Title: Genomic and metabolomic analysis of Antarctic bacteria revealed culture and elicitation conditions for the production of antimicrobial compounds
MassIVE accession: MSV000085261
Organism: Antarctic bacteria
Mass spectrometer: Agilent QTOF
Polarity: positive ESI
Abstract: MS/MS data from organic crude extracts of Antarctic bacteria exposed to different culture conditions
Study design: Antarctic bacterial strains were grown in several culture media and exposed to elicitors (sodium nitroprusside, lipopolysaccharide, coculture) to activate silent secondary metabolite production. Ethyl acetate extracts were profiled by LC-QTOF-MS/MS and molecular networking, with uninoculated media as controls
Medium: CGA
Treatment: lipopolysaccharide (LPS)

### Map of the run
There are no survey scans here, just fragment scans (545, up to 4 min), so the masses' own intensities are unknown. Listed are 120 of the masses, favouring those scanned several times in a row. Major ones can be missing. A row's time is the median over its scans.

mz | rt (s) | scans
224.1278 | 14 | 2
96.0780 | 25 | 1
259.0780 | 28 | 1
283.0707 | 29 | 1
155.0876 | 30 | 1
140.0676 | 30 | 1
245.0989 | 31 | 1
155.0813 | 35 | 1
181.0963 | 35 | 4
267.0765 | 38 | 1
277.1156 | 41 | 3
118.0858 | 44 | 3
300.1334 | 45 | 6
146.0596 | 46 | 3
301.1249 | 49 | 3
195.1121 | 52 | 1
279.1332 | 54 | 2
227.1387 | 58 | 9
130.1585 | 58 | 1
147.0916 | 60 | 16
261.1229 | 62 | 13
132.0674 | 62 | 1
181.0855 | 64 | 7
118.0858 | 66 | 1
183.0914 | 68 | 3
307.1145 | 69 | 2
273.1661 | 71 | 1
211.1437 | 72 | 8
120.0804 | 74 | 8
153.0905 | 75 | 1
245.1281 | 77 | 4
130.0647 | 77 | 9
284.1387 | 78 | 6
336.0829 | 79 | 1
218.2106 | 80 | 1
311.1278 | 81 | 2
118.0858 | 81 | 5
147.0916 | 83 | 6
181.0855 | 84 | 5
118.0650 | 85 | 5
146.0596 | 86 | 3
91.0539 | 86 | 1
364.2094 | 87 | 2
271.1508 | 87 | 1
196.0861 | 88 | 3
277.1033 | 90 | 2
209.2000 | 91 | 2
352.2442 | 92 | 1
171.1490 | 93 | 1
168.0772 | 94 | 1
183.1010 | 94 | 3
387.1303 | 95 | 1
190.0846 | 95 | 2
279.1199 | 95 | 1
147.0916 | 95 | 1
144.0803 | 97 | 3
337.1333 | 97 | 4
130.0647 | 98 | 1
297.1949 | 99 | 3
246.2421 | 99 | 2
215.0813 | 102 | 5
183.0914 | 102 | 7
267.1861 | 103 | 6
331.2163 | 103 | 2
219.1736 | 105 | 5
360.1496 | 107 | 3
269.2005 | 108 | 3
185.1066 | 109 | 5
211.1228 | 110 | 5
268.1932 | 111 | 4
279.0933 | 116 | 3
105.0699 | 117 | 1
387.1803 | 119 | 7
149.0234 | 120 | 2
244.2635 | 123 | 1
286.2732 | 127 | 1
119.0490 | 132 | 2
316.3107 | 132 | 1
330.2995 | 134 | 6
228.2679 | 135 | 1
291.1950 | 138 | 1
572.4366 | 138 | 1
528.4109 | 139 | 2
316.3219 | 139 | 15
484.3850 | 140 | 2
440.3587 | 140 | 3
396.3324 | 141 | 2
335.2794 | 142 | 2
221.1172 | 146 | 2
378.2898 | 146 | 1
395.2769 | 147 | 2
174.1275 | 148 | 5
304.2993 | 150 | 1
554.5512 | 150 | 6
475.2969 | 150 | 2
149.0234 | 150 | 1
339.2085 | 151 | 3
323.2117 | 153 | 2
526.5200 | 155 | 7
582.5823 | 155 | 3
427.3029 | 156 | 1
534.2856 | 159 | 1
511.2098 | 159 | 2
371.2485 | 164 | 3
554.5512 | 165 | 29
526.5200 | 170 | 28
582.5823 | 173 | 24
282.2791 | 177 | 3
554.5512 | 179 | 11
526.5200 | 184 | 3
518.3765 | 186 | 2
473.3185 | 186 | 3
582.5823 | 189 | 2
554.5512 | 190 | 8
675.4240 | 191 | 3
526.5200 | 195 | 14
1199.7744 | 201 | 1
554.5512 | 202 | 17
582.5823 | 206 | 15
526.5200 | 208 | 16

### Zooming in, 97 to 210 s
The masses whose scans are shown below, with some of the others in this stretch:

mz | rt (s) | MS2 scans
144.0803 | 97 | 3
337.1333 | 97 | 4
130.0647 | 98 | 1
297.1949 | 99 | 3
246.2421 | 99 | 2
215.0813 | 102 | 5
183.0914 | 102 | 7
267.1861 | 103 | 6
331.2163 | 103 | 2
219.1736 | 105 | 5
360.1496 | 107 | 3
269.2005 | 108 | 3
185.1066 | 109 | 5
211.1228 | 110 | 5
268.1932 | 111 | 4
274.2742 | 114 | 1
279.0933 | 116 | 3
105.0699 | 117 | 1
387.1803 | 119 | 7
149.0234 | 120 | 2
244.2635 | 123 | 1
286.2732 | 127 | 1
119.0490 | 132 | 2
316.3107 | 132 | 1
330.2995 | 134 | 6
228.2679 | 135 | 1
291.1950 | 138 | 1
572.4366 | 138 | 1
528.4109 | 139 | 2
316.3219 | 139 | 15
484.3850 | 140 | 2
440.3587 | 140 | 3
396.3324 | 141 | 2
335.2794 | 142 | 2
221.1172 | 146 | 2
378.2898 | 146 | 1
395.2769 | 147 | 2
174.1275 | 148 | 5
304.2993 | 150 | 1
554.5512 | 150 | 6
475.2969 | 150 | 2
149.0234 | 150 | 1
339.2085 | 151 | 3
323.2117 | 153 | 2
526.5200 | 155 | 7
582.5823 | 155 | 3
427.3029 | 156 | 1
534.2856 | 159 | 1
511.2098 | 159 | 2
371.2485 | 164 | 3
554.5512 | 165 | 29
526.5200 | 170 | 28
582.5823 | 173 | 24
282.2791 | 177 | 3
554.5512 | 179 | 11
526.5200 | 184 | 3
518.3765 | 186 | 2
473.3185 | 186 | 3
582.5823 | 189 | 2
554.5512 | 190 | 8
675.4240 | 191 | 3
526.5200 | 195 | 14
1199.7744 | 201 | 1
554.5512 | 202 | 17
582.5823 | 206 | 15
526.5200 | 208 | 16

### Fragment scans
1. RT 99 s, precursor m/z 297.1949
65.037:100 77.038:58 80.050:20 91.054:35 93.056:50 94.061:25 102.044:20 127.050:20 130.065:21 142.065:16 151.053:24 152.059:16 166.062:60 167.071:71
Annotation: Ion C19H25N2O+, likely [M+H]+ of C19H24N2O; structure open. (p = 0.91).
Annotated peaks:
65.037 C5H5+
77.038 C6H5+
80.050 C5H6N+
91.054 C7H7+
130.065 C9H8N+
142.065 C10H8N+
151.053 C12H7+

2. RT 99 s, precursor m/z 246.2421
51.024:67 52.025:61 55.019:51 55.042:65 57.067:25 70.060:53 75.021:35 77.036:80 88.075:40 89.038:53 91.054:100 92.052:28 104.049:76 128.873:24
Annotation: Ion formula probably C14H32NO2+. This scan alone may not settle the call.

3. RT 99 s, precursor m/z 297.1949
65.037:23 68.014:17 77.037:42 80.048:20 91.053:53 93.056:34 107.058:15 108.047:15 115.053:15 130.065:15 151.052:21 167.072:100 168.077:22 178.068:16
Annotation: Ion C19H25N2O+, likely [M+H]+ of C19H24N2O; structure open. (p = 0.90).
Annotated peaks:
65.037 C5H5+
68.014 C3H2NO+
77.037 C6H5+
80.048 C5H6N+
91.053 C7H7+
115.053 C9H7+
130.065 C9H8N+

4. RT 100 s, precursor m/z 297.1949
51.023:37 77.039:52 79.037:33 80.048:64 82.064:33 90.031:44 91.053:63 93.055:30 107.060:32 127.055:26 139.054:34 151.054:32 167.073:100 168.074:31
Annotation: Ion formula probably C19H25N2O+. (p = 0.66).
Annotated peaks:
51.023 C4H3+
77.039 C6H5+
80.048 C5H6N+
82.064 C5H8N+
91.053 C7H7+
107.060 C6H7N2+
127.055 C10H7+
139.054 C11H7+
151.054 C12H7+
Candidates for C19H24N2O [M+H]+, with the chance of each:
Cinchotine, CCC1CN2CCC1CC2C(O)c1ccnc2ccccc12, p=46%
something else, p=54%

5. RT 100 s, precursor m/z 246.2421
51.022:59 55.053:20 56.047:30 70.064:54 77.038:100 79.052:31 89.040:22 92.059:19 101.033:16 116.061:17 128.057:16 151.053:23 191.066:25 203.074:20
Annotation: The ion is C14H32NO2+. This scan alone may not settle the call.

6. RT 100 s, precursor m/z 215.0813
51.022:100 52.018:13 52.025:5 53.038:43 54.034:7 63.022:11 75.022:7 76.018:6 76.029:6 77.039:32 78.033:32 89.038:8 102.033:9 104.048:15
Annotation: Ion formula probably C12H11N2O2+. (p = 0.51).
Annotated peaks:
51.022 C4H3+
52.018 C3H2N+
53.038 C4H5+
54.034 C3H4N+
63.022 C5H3+
77.039 C6H5+
78.033 C5H4N+
89.038 C7H5+
102.033 C7H4N+
104.048 C7H6N+

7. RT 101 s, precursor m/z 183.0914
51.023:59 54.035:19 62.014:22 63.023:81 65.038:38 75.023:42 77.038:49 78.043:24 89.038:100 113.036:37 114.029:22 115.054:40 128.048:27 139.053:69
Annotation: Ion C12H11N2+, likely [M+H]+ of C12H10N2; structure open. (p = 0.97).
Annotated peaks:
51.023 C4H3+
54.035 C3H4N+
63.023 C5H3+
65.038 C5H5+
77.038 C6H5+
89.038 C7H5+ loss of C5H6N2
115.054 C9H7+ loss of C3H4N2
128.048 C9H6N+ loss of C3H5N
139.053 C11H7+ loss of CH4N2
Candidates for C12H10N2 [M+H]+, with the chance of each:
5,10-dihydrophenazine, c1ccc2c(c1)Nc1ccccc1N2, p=7%
9H-carbazol-3-amine, Nc1ccc2[nH]c3ccccc3c2c1, p=5%
something else, p=88%

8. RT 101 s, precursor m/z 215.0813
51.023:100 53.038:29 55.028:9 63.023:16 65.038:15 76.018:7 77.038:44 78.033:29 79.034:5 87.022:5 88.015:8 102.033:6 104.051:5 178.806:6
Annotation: Ion formula probably C12H11N2O2+. (p = 0.51).
Annotated peaks:
51.023 C4H3+
53.038 C4H5+
55.028 C2H3N2+
63.023 C5H3+
65.038 C5H5+
77.038 C6H5+
78.033 C5H4N+
102.033 C7H4N+

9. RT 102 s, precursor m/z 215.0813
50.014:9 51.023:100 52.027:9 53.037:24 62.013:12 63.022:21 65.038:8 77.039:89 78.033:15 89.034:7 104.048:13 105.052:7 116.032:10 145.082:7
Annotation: Ion formula probably C12H11N2O2+. (p = 0.51).
Annotated peaks:
51.023 C4H3+
53.037 C4H5+
63.022 C5H3+
65.038 C5H5+
77.039 C6H5+
78.033 C5H4N+
89.034 C2H5N2O2+
104.048 C7H6N+

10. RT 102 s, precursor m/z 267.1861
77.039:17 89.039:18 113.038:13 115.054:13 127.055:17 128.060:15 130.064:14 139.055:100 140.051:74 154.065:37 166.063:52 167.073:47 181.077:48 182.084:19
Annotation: Reads as calcium adduct ion (CaC14H29NO+). (p = 0.55)

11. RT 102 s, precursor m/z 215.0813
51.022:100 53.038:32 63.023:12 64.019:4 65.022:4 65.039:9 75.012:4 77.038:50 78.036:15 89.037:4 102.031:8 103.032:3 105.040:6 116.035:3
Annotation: Ion formula probably C12H11N2O2+. (p = 0.51).
Annotated peaks:
51.022 C4H3+
53.038 C4H5+
63.023 C5H3+
65.039 C5H5+
77.038 C6H5+

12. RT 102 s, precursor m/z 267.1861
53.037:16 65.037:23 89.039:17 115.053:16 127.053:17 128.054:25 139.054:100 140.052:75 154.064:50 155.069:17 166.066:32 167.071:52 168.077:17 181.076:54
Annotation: Reads as calcium adduct ion (CaC14H29NO+). (p = 0.55)

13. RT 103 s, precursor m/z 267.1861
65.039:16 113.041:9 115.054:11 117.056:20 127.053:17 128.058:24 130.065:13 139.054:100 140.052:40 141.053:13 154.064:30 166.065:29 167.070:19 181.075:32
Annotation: Reads as calcium adduct ion (CaC14H29NO+). (p = 0.55)

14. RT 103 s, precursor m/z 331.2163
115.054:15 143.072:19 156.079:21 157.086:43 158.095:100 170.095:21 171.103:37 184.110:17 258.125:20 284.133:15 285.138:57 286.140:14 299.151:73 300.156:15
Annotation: Tentatively CN1C(=CC2=[N+](C)c3ccccc3C2(C)C)C(C)(C)c2ccccc21 (C23H27N2, [M]+). (p = 0.59).
Annotated peaks:
115.054 C9H7+
156.079 C11H10N+
158.095 C11H12N+
170.095 C12H12N+
184.110 C13H14N+
258.125 C19H16N+ loss of C4H11N
Candidates for C23H27N2 [M]+, with the chance of each:
CN1C(=CC2=[N+](C)c3ccccc3C2(C)C)C(C)(C)c2ccccc21, p=59%
something else, p=41%

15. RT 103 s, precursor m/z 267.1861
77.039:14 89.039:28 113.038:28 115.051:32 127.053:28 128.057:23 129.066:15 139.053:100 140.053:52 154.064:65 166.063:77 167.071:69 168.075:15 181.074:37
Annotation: Reads as calcium adduct ion (CaC14H29NO+). (p = 0.55)

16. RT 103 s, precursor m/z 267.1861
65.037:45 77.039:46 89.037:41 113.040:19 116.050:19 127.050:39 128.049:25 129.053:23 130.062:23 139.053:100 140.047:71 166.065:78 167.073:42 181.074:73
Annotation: Reads as calcium adduct ion (CaC14H29NO+). (p = 0.55)

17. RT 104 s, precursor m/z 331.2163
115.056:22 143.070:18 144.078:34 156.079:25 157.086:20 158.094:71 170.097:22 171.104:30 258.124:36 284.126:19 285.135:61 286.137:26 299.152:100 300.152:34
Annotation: Ion formula probably C23H27N2+. This scan alone may not settle the call. Much of the strong signal is not assigned to this ion.

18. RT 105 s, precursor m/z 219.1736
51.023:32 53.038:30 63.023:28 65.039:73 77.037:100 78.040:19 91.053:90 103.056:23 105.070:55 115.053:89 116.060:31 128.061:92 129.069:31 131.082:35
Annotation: The ion is C15H23O+. (p = 0.99).
Annotated peaks:
51.023 C4H3+
53.038 C4H5+
63.023 C5H3+
65.039 C5H5+
77.037 C6H5+
91.053 C7H7+
105.070 C8H9+
115.053 C9H7+

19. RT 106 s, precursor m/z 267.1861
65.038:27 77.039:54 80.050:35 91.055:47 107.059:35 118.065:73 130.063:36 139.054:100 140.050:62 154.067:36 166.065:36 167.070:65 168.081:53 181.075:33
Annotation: The ion is C18H23N2+. This scan alone may not settle the call. (p = 0.95).
Annotated peaks:
65.038 C5H5+
77.039 C6H5+
80.050 C5H6N+
91.055 C7H7+
107.059 C6H7N2+
118.065 C8H8N+
130.063 C9H8N+
139.054 C11H7+
140.050 C10H6N+
166.065 C12H8N+
168.081 C12H10N+ loss of C6H13N
181.075 C12H9N2+ loss of C6H14

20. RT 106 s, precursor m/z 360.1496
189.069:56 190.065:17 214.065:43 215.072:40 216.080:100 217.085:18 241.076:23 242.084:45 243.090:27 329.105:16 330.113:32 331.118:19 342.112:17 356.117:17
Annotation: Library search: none. No formula scored well.

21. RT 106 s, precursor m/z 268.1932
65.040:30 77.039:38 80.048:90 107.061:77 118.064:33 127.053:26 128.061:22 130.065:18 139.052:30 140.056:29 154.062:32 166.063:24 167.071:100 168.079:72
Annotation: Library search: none. No formula scored well. Low-mass fragments fit 77.039 C6H5+, 65.040 C5H5+.

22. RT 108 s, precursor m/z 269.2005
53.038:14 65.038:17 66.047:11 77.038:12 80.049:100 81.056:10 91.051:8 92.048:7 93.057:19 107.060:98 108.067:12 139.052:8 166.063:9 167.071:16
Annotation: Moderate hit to 6PPD, CC(C)CC(C)Nc1ccc(Nc2ccccc2)cc1; C18H24N2 as [M+H]+. The formula is firmer than the structure.
Annotated peaks:
53.038 C4H5+
65.038 C5H5+
80.049 C5H6N+
107.060 C6H7N2+

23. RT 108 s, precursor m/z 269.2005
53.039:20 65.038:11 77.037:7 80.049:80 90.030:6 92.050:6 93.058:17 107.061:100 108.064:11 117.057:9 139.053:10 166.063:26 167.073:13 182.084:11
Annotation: [M+H]+ of C18H24N2, probably 6PPD, CC(C)CC(C)Nc1ccc(Nc2ccccc2)cc1. (p = 0.88). Likely class: Organonitrogen compounds.
Annotated peaks:
53.039 C4H5+
65.038 C5H5+
77.037 C6H5+ phenyl
80.049 C5H6N+
92.050 C6H6N+
107.061 C6H7N2+
139.053 C11H7+
Candidates for C18H24N2 [M+H]+, with the chance of each:
6PPD, CC(C)CC(C)Nc1ccc(Nc2ccccc2)cc1, p=88%
4-N-hexan-2-yl-1-N-phenylbenzene-1,4-diamine, CCCCC(C)Nc1ccc(Nc2ccccc2)cc1, p=4%
something else, p=8%

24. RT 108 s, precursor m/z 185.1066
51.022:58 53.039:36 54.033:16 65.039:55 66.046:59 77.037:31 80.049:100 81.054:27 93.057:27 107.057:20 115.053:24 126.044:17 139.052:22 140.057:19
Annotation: Ion C12H13N2+, likely [M+H]+ of C12H12N2; structure open. (p = 0.96).
Annotated peaks:
51.022 C4H3+
53.039 C4H5+
54.033 C3H4N+
65.039 C5H5+
77.037 C6H5+
80.049 C5H6N+
115.053 C9H7+ loss of C3H6N2

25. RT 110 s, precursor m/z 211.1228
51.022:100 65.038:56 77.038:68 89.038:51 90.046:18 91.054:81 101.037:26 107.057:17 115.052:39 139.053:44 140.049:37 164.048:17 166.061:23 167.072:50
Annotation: Ion C14H15N2+, likely [M+H]+ of C14H14N2; structure open. (p = 0.88).
Annotated peaks:
51.022 C4H3+
65.038 C5H5+
77.038 C6H5+
89.038 C7H5+
91.054 C7H7+
139.053 C11H7+ loss of C3H8N2
140.049 C10H6N+ loss of C4H9N
Candidates for C14H14N2 [M+H]+, with the chance of each:
N,N-diphenylaziridin-1-amine, c1ccc(N(c2ccccc2)N2CC2)cc1, p=7%
2-ethenyl-1,1-diphenylhydrazine, C=CNN(c1ccccc1)c1ccccc1, p=5%
something else, p=88%

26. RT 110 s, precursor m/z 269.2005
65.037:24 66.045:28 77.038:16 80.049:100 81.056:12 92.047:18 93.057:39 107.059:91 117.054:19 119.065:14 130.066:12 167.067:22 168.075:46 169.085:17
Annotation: [M+H]+ of C18H24N2, probably 6PPD, CC(C)CC(C)Nc1ccc(Nc2ccccc2)cc1. (p = 0.86).
Annotated peaks:
65.037 C5H5+
77.038 C6H5+ phenyl
80.049 C5H6N+
107.059 C6H7N2+
130.066 C9H8N+
Candidates for C18H24N2 [M+H]+, with the chance of each:
6PPD, CC(C)CC(C)Nc1ccc(Nc2ccccc2)cc1, p=86%
4-N-hexan-2-yl-1-N-phenylbenzene-1,4-diamine, CCCCC(C)Nc1ccc(Nc2ccccc2)cc1, p=4%
something else, p=10%

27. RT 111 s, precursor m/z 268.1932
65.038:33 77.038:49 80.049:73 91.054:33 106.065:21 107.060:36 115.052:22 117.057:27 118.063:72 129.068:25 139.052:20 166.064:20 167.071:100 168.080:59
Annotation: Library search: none. No formula scored well. Low-mass fragments fit 106.065 C7H8N+.

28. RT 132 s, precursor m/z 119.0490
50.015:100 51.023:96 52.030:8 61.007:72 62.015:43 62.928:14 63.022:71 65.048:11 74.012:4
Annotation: The ion is C8H7O+. (p = 1.00).
Annotated peaks:
51.023 C4H3+ loss of C4H4O
63.022 C5H3+ loss of C3H4O

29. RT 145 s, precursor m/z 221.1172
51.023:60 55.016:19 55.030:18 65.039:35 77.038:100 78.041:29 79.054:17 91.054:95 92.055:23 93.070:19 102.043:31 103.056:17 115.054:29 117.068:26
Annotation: Ion C13H17O3+, likely [M+H]+ of C13H16O3; structure open. (p = 0.92).
Annotated peaks:
51.023 C4H3+
55.016 C3H3O+
65.039 C5H5+
77.038 C6H5+
79.054 C6H7+
91.054 C7H7+
93.070 C7H9+
115.054 C9H7+
117.068 C9H9+

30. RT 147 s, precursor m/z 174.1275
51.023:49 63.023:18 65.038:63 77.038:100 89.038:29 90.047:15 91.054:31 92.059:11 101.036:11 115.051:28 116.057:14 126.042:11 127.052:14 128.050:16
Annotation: The ion is C12H16N+. (p = 1.00).
Annotated peaks:
51.023 C4H3+
63.023 C5H3+
65.038 C5H5+
77.038 C6H5+ loss of C6H11N
89.038 C7H5+ loss of C5H11N
91.054 C7H7+ loss of C5H9N

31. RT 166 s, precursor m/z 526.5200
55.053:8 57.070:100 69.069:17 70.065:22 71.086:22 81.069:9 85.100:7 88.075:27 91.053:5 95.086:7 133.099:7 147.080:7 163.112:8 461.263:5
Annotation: The ion is C33H68NO3+. (p = 0.96).
Annotated peaks:
55.053 C4H7+
57.070 C4H9+
69.069 C5H9+
71.086 C5H11+
81.069 C6H9+
85.100 C6H13+
91.053 C7H7+
95.086 C7H11+
163.112 C11H15O+

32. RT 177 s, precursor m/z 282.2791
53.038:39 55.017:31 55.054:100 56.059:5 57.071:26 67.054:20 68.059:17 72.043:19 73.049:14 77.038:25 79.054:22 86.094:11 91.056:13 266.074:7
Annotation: The ion is C18H36NO+. (p = 1.00). Likely class: Fatty Acyls. Possibly formed in the source.
Annotated peaks:
53.038 C4H5+
55.017 C3H3O+
55.054 C4H7+
57.071 C4H9+
67.054 C5H7+
72.043 C3H6NO+
77.038 C6H5+
79.054 C6H7+

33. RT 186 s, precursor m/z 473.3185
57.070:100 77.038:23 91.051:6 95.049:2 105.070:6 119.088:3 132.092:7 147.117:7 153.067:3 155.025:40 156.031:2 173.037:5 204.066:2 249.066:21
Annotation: The ion is C29H46O3P+. (p = 0.98). Likely class: Benzene and substituted derivatives.
Annotated peaks:
57.070 C4H9+
77.038 C6H5+
105.070 C8H9+
147.117 C11H15+
249.066 C13H14O3P+

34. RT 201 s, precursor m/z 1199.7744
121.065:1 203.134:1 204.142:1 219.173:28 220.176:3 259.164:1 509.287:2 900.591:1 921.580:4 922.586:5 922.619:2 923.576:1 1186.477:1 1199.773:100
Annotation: Best structure, with high confidence: Antioxidant 1010, CC(C)(C)c1cc(CCC(=O)OCC(COC(=O)CCc2cc(C(C)(C)C)c(O)c(C(C)(C)C)c2)(COC(=O)CCc2cc(C(C)(C)C)c(O)c(C(C)(C)C)c2)COC(=O)CCc2cc(C(C)(C)C)c(O)c(C(C)(C)C)c2)cc(C(C)(C)C)c1O (C73H108O12, [M+Na]+). (p = 0.91).
Candidates for C73H108O12 [M+Na]+, with the chance of each:
Antioxidant 1010, CC(C)(C)c1cc(CCC(=O)OCC(COC(=O)CCc2cc(C(C)(C)C)c(O)c(C(C)(C)C)c2)(COC(=O)CCc2cc(C(C)(C)C)c(O)c(C(C)(C)C)c2)COC(=O)CCc2cc(C(C)(C)C)c(O)c(C(C)(C)C)c2)cc(C(C)(C)C)c1O, p=91%
something else, p=9%

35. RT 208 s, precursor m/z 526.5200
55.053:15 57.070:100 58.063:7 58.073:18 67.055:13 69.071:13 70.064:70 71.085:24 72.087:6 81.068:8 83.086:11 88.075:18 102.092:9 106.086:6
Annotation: The ion is C33H68NO3+. (p = 0.96).
Annotated peaks:
55.053 C4H7+
57.070 C4H9+
67.055 C5H7+
69.071 C5H9+
71.085 C5H11+
83.086 C6H11+

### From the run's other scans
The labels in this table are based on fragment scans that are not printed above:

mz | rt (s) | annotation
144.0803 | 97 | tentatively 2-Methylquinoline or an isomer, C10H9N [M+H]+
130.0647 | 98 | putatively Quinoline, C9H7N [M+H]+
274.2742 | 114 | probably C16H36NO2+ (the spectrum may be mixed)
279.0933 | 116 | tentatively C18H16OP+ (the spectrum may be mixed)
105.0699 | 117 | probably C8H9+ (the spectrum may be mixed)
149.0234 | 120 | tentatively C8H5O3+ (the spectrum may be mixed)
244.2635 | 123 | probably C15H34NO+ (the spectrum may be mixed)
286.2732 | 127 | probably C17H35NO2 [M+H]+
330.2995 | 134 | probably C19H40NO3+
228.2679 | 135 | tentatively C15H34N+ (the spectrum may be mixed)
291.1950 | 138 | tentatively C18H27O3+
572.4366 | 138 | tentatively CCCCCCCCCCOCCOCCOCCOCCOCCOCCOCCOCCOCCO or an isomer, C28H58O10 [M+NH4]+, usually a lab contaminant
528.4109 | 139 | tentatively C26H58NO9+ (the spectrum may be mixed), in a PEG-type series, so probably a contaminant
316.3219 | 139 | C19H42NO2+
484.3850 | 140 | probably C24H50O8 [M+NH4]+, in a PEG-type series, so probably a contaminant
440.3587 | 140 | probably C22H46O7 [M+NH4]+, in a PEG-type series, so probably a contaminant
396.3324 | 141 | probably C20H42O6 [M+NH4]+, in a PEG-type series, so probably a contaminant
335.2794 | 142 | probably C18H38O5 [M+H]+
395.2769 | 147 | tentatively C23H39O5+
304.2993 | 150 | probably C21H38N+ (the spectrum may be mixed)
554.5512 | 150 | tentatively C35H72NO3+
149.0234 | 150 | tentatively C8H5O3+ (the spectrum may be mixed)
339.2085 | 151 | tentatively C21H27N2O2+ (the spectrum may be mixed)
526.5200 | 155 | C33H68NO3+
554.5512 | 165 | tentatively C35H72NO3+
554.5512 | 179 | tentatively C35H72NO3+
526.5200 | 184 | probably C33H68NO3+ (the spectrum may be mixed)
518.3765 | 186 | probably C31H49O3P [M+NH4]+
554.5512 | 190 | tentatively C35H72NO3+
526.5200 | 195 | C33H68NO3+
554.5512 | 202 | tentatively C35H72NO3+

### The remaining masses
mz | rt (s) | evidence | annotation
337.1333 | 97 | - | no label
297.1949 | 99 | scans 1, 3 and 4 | probably C19H24N2O [M+H]+
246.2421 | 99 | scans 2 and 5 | tentatively C14H32NO2+
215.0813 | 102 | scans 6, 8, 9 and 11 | tentatively C12H11N2O2+
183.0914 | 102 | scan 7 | probably C12H10N2 [M+H]+
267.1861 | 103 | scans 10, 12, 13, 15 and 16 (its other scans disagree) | probably a calcium adduct ion
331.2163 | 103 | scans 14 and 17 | tentatively CN1C(=CC2=[N+](C)c3ccccc3C2(C)C)C(C)(C)c2ccccc21, C23H27N2 [M]+, usually a lab contaminant
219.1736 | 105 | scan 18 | C15H23O+
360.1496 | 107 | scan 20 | no label
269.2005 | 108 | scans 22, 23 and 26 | likely 6PPD, C18H24N2 [M+H]+, usually a lab contaminant
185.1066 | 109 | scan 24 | probably C12H12N2 [M+H]+
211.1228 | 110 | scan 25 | probably C14H14N2 [M+H]+
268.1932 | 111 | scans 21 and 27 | no label
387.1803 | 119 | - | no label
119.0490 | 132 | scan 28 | C8H7O+
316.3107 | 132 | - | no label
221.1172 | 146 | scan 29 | probably C13H16O3 [M+H]+
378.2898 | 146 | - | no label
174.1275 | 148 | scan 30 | C12H16N+
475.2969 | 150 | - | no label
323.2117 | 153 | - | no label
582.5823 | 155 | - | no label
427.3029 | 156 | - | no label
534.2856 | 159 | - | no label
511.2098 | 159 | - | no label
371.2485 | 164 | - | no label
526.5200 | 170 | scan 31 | C33H68NO3+
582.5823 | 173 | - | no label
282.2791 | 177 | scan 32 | C18H36NO+
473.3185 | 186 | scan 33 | C29H46O3P+
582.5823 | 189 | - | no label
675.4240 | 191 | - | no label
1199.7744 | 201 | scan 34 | Antioxidant 1010, C73H108O12 [M+Na]+, usually a lab contaminant
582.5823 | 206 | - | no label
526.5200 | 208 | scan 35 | C33H68NO3+